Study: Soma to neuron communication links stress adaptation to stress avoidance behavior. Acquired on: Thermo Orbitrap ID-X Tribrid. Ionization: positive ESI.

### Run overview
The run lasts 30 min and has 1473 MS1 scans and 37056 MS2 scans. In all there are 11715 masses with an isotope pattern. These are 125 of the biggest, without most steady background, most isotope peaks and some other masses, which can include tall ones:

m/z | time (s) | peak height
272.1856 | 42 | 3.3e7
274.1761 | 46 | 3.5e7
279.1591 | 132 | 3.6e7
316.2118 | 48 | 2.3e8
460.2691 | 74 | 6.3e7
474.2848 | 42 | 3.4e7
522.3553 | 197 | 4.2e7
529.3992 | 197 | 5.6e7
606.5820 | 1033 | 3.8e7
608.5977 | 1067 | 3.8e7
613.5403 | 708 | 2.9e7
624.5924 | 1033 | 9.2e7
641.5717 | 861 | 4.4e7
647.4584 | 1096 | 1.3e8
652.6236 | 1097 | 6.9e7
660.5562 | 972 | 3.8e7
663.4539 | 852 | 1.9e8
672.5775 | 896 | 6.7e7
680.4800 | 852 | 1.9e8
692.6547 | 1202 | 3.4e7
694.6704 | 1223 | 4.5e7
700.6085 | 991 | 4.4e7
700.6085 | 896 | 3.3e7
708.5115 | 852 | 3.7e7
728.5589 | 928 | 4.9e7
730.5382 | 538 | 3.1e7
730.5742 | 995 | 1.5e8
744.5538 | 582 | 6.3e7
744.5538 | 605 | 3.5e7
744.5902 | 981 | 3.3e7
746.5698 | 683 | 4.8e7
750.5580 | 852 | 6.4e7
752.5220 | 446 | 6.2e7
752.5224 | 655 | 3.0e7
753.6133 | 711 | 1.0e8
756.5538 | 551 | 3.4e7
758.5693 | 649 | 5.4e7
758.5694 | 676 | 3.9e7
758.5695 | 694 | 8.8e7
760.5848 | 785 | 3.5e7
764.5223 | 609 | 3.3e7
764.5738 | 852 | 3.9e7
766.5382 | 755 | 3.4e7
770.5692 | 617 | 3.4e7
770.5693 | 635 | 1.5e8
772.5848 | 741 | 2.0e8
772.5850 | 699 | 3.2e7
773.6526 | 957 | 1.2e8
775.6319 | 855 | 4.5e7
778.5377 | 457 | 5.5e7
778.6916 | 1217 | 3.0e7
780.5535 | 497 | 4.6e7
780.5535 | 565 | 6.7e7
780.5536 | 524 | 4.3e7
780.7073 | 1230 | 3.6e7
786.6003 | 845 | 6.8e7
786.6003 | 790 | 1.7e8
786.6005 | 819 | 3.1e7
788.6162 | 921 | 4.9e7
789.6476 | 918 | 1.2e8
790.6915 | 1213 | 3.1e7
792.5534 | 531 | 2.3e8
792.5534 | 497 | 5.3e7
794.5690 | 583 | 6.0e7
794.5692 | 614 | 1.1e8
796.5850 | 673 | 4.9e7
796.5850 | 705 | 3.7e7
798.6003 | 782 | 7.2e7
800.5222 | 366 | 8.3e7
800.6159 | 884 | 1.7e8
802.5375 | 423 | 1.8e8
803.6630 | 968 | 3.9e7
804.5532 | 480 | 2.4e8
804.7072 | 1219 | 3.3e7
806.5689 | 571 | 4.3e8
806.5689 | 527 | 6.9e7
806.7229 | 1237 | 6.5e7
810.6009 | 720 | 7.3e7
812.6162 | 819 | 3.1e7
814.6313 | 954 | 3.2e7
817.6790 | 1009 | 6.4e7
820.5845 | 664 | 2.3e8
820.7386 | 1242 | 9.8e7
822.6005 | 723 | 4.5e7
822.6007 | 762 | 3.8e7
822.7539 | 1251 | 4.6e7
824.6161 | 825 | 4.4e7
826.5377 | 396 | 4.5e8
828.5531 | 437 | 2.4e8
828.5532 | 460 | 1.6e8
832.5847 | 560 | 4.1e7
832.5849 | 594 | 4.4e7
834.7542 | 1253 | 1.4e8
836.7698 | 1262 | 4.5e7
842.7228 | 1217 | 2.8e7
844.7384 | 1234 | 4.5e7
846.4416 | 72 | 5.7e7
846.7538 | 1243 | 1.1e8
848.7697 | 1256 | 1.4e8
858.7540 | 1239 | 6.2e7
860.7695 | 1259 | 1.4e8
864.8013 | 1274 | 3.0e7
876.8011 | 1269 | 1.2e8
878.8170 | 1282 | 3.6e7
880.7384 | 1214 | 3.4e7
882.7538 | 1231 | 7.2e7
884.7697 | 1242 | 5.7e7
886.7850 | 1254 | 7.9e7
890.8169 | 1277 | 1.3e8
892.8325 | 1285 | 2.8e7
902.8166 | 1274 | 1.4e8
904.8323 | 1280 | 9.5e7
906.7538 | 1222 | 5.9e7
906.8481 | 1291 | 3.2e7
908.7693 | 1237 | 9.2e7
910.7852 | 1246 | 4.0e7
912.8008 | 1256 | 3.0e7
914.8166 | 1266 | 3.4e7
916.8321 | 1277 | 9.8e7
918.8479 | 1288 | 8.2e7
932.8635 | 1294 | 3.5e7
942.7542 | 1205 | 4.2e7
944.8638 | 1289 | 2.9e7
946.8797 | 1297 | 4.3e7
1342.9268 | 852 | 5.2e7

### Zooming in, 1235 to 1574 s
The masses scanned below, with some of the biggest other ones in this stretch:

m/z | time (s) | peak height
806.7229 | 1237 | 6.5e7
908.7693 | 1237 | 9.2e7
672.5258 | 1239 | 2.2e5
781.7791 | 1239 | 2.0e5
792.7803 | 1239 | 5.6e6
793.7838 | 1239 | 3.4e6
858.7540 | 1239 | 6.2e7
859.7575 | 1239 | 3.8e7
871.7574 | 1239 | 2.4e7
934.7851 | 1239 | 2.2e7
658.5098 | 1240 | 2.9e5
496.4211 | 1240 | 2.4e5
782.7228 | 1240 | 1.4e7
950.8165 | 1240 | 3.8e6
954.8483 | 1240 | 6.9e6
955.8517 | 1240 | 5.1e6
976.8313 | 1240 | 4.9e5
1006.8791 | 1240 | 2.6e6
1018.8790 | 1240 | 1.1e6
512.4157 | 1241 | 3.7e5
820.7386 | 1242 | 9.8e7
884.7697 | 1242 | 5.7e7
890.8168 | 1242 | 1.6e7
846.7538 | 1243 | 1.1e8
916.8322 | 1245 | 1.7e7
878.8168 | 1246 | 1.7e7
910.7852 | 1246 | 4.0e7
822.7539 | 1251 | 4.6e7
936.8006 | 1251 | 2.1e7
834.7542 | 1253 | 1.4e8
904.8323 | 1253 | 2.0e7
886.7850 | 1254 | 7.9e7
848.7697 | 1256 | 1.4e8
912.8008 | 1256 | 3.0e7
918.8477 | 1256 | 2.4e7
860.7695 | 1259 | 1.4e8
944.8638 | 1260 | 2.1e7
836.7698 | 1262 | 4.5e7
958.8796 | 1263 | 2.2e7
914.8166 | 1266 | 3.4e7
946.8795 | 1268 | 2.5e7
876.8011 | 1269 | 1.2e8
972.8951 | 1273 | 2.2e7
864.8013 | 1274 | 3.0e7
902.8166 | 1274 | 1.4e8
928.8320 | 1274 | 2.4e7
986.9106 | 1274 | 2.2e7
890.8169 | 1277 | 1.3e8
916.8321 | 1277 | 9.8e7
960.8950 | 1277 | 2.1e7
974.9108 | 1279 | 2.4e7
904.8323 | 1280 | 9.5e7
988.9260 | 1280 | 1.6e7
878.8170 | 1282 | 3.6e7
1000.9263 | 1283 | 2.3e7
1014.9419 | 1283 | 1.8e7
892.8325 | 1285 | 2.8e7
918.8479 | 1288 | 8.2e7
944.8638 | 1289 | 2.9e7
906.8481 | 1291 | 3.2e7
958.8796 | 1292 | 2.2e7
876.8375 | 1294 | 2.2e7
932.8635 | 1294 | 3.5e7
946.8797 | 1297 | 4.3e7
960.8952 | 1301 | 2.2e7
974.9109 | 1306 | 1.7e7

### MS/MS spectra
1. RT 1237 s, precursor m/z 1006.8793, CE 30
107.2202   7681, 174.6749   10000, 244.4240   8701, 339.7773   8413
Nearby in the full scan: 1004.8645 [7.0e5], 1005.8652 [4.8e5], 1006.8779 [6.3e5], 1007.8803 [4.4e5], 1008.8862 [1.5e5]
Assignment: Best ion formula, uncertain: C65H116NO6+. A better scan would help confirm this. Some main peaks are unassigned, so the spectrum may be mixed.

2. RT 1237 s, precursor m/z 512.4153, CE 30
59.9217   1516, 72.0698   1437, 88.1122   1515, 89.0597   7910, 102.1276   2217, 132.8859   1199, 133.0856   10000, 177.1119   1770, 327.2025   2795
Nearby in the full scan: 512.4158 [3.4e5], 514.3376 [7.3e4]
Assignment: Assigned product ions: 177.1119 C8H17O4+, 133.0856 C6H13O3+, 89.0597 C4H9O2+. Ion formula C26H58NO8+; adduct and structure open. Confidence 0.99. Likely class: Organooxygen compounds.

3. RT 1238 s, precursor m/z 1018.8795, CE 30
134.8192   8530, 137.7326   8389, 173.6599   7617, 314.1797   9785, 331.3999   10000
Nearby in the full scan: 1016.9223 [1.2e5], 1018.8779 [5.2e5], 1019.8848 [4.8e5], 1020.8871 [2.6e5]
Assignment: Best ion formula, uncertain: C66H116NO6+. Some main peaks are unassigned, so the spectrum may be mixed.

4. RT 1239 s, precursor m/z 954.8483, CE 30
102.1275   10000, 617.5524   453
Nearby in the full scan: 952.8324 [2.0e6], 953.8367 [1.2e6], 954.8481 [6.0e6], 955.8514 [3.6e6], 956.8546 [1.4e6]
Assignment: Best ion formula, uncertain: C61H112NO6+. A better scan would help confirm this. Confidence 0.88.

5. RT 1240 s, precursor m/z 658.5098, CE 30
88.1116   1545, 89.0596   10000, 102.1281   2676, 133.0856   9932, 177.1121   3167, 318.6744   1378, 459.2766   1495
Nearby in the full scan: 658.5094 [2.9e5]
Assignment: Ion formula C33H72NO11+; adduct and structure open. Confidence 0.97.

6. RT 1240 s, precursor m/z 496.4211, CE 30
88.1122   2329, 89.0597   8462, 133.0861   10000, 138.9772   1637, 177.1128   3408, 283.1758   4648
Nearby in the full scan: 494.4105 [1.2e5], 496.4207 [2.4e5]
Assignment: Ion formula C26H58NO7+; adduct and structure open. Confidence 0.92.

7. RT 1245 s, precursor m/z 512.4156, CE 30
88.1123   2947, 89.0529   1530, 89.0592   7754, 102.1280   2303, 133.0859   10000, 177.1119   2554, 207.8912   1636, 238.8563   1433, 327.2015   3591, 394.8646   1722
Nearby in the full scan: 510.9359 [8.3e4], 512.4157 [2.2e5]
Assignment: Assigned product ions: 327.2015 C14H31O8+, 177.1119 C8H17O4+, 133.0859 C6H13O3+, 89.0592 C4H9O2+. Ion formula C26H58NO8+; adduct and structure open. Confidence 0.99.

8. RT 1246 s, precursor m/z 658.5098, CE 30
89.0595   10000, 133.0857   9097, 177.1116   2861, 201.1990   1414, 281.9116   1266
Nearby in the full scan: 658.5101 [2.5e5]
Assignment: Ion C33H72NO11+, likely [M+NH4]+ of C33H68O11; structure open. Confidence 0.72. Likely class: Organooxygen compounds.
Chance of each structure for C33H68O11 [M+NH4]+:
- 0.18 C13-Alcohol-10-ethoxylate, CCCCCCCCCCCCCOCCOCCOCCOCCOCCOCCOCCOCCOCCOCCO
- 0.82 something else

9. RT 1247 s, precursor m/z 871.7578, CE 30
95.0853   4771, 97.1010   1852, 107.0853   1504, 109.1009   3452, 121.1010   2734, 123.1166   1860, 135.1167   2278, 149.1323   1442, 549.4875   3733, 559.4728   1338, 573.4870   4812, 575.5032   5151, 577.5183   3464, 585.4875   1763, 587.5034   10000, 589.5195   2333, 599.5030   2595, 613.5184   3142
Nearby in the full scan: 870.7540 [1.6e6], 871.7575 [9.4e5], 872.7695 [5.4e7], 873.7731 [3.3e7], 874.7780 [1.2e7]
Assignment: Best ion formula, uncertain: C55H100NO6+.

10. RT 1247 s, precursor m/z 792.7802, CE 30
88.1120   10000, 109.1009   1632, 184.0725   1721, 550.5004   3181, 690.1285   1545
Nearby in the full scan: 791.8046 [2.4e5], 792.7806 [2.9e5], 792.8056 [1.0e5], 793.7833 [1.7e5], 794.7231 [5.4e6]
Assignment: Best ion formula, uncertain: C51H102NO4+. Confidence 0.66.

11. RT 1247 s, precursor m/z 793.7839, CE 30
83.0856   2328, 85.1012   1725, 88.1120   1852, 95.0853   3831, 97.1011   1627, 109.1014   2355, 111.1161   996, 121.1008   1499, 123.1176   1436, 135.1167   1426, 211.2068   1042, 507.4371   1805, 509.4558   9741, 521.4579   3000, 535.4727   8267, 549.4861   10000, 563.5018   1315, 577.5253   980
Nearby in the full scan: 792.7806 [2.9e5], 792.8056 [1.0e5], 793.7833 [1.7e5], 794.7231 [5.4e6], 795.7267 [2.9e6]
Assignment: Best ion formula, uncertain: C51H102NO4+. What was isolated is the M+1 isotope of that ion. Confidence 0.79.

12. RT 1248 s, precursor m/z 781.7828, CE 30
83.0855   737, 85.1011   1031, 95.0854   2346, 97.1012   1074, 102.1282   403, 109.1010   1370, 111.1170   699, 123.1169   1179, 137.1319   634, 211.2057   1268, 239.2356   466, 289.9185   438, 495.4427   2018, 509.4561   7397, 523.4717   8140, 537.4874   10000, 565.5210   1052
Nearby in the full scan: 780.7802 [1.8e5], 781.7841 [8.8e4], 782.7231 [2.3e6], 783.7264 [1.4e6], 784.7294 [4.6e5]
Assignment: Best ion formula, uncertain: C50H102NO4+. What was isolated is the M+1 isotope of that ion.

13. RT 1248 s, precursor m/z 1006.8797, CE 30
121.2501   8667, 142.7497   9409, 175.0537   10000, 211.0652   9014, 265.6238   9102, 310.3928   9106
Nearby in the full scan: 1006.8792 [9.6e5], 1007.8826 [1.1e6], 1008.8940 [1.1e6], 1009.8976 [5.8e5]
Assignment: Best ion formula, uncertain: C65H116NO6+. A better scan would help confirm this. Some main peaks are unassigned, so the spectrum may be mixed.

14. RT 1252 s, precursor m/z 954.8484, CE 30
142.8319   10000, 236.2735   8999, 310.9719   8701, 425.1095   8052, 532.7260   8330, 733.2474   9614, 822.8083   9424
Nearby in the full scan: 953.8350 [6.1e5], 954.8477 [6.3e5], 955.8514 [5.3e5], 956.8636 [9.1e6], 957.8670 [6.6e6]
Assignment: Best ion formula, uncertain: C61H112NO6+. Some main peaks are unassigned, so the spectrum may be mixed.

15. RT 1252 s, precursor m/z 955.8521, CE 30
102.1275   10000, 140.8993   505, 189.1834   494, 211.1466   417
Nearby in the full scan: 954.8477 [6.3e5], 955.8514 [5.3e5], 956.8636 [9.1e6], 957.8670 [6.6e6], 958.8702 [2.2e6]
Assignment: Best ion formula, uncertain: C61H112NO6+. What was isolated is the M+1 isotope of that ion. Confidence 0.86.

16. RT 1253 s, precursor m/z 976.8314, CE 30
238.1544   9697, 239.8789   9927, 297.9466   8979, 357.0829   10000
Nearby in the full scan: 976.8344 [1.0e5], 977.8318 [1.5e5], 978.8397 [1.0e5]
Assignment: Best ion formula, uncertain: C63H110NO6+. A better scan would help confirm this. Some main peaks are unassigned, so the spectrum may be mixed.

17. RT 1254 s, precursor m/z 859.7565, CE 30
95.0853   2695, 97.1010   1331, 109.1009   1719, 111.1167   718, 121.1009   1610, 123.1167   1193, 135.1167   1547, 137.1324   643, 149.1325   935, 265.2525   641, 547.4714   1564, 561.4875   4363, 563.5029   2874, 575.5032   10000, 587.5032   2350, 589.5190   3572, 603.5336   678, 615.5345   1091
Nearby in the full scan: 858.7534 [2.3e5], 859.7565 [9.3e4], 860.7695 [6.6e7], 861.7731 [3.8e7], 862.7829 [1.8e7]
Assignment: Best ion formula, uncertain: C54H100NO6+.

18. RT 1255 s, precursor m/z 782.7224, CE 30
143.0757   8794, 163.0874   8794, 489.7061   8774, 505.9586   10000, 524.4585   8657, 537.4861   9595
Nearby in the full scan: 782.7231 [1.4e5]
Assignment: Best ion formula, uncertain: C48H96NO6+. Some main peaks are unassigned, so the spectrum may be mixed.

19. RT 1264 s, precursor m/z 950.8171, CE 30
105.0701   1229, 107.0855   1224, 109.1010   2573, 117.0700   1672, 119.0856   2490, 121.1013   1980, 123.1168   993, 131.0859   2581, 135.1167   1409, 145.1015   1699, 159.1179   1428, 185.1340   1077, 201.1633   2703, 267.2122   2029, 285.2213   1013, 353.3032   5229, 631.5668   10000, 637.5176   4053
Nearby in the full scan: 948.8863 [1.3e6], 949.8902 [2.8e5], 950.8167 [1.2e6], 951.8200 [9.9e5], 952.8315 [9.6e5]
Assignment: Ion formula C61H108NO6+; adduct and structure open. Confidence 1.00.

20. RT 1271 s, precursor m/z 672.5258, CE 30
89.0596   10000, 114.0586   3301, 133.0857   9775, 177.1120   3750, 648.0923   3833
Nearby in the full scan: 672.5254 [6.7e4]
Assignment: Ion C34H74NO11+, likely [M+NH4]+ of C34H70O11; structure open. Confidence 0.72.
Chance of each structure for C34H70O11 [M+NH4]+:
- 0.18 CCCCCCCCCCCCCCOCCOCCOCCOCCOCCOCCOCCOCCOCCOCCO
- 0.04 CCCCCCCOCCOCCOCCOCCOCCOCCOCCOCCOCCOCCOCCCCCCC
- 0.03 CCCCCCCCOCCOCCOCCOCCOCCOCCOCCOCCOCCOCCOCCCCCC
- 0.75 something else

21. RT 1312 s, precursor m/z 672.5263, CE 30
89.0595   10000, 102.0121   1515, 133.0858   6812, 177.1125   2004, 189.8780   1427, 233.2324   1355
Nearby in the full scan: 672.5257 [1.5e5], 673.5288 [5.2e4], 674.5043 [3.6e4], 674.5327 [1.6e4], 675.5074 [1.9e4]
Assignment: [M+NH4]+ of C34H70O11; a weak lead is CCCCCCCCCCCCCCOCCOCCOCCOCCOCCOCCOCCOCCOCCOCCO or something close to it. Confidence 0.67.

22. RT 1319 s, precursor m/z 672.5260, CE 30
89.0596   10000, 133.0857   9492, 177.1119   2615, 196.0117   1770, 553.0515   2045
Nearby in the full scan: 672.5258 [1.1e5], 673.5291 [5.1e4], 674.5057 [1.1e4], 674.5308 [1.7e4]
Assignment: Ion C34H74NO11+, likely [M+NH4]+ of C34H70O11; structure open. Confidence 0.72.
Chance of each structure for C34H70O11 [M+NH4]+:
- 0.18 CCCCCCCCCCCCCCOCCOCCOCCOCCOCCOCCOCCOCCOCCOCCO
- 0.04 CCCCCCCOCCOCCOCCOCCOCCOCCOCCOCCOCCOCCOCCCCCCC
- 0.04 CCCCCCCCOCCOCCOCCOCCOCCOCCOCCOCCOCCOCCOCCCCCC
- 0.74 something else

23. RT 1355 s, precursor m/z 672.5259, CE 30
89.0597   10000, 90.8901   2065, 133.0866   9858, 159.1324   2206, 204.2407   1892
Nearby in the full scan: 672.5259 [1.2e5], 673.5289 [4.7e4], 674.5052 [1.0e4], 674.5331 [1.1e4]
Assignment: Assigned product ions: 133.0866 C6H13O3+, 89.0597 C4H9O2+. Ion C34H74NO11+, likely [M+NH4]+ of C34H70O11; structure open. Confidence 0.72.
Chance of each structure for C34H70O11 [M+NH4]+:
- 0.18 CCCCCCCCCCCCCCOCCOCCOCCOCCOCCOCCOCCOCCOCCOCCO
- 0.04 CCCCCCCOCCOCCOCCOCCOCCOCCOCCOCCOCCOCCOCCCCCCC
- 0.04 CCCCCCCCOCCOCCOCCOCCOCCOCCOCCOCCOCCOCCOCCCCCC
- 0.74 something else

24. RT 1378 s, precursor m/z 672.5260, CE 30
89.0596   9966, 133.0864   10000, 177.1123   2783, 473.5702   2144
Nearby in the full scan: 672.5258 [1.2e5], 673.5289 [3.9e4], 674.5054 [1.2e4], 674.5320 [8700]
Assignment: [M+NH4]+ of C34H70O11; a weak lead is CCCCCCCCCCCCCCOCCOCCOCCOCCOCCOCCOCCOCCOCCOCCO or something close to it. Confidence 0.68.

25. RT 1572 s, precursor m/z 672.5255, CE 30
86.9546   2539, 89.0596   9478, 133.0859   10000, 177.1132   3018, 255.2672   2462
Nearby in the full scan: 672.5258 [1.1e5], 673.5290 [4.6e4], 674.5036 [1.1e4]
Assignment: Ion C34H74NO11+, likely [M+NH4]+ of C34H70O11; structure open. Confidence 0.72.
Chance of each structure for C34H70O11 [M+NH4]+:
- 0.18 CCCCCCCCCCCCCCOCCOCCOCCOCCOCCOCCOCCOCCOCCOCCO
- 0.04 CCCCCCCOCCOCCOCCOCCOCCOCCOCCOCCOCCOCCOCCCCCCC
- 0.04 CCCCCCCCOCCOCCOCCOCCOCCOCCOCCOCCOCCOCCOCCCCCC
- 0.74 something else

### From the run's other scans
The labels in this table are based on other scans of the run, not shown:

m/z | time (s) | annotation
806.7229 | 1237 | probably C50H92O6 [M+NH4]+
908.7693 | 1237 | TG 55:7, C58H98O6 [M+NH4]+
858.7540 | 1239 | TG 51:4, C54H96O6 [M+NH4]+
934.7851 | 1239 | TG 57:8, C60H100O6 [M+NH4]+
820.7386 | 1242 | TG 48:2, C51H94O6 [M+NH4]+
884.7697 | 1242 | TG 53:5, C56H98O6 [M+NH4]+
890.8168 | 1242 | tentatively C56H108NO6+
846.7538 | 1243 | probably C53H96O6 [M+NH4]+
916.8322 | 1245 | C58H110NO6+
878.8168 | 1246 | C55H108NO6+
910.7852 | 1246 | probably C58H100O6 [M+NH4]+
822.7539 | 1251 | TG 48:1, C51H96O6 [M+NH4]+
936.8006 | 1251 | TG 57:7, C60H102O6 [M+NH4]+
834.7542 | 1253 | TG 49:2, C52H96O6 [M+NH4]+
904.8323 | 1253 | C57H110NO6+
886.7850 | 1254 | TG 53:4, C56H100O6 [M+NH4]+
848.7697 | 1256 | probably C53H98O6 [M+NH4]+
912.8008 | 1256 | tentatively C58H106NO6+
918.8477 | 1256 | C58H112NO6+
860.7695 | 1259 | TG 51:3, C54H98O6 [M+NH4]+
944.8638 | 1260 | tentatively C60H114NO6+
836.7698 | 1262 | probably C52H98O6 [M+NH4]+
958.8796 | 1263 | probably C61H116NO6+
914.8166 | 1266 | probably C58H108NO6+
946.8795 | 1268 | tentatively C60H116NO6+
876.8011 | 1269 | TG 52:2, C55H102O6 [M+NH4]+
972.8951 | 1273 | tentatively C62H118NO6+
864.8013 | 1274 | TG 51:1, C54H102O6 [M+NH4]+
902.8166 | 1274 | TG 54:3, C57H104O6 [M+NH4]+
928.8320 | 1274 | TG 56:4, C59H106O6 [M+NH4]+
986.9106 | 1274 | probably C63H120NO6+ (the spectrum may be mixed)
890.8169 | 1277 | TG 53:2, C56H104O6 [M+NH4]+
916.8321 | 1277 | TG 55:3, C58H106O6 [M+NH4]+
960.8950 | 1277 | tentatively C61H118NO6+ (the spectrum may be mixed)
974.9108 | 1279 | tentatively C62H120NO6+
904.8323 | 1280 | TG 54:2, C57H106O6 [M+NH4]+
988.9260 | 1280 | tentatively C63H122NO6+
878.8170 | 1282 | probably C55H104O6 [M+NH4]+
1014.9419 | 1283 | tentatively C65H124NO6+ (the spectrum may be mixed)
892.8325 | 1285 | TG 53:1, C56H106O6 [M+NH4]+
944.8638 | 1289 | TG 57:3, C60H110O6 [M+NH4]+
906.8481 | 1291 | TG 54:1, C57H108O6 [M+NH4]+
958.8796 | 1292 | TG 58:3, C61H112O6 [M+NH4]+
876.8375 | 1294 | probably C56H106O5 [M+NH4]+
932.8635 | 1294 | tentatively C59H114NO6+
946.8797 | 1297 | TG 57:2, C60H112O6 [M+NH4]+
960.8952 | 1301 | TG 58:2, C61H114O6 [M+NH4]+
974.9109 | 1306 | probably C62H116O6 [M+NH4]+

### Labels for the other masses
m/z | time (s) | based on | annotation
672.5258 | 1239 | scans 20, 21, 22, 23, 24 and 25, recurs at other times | tentatively CCCCCCCCCCCCCCOCCOCCOCCOCCOCCOCCOCCOCCOCCOCCO or an isomer, C34H70O11 [M+NH4]+, usually a lab contaminant (perhaps background, or a peak's tail)
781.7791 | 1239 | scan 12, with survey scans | probably an isotope peak of 778.7646
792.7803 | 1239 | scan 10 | tentatively C51H102NO4+
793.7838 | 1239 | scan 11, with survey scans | probably an isotope peak of 792.7803
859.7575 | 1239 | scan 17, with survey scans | probably an isotope peak of 858.7540
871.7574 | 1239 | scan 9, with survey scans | probably an isotope peak of 870.7540
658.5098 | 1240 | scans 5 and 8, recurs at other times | probably C33H68O11 [M+NH4]+ (perhaps background, or a peak's tail)
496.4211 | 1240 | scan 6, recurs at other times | C26H58NO7+ (perhaps background, or a peak's tail)
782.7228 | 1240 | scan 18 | tentatively C48H96NO6+ (the spectrum may be mixed)
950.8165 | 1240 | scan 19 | C61H108NO6+
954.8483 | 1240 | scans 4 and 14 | tentatively C61H112NO6+
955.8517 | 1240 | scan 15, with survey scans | probably an isotope peak of 954.8483
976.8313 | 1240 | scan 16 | tentatively C63H110NO6+ (the spectrum may be mixed)
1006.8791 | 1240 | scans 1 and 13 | tentatively C65H116NO6+ (the spectrum may be mixed)
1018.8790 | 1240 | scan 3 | tentatively C66H116NO6+ (the spectrum may be mixed)
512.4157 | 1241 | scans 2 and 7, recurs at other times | C26H58NO8+ (perhaps background, or a peak's tail)
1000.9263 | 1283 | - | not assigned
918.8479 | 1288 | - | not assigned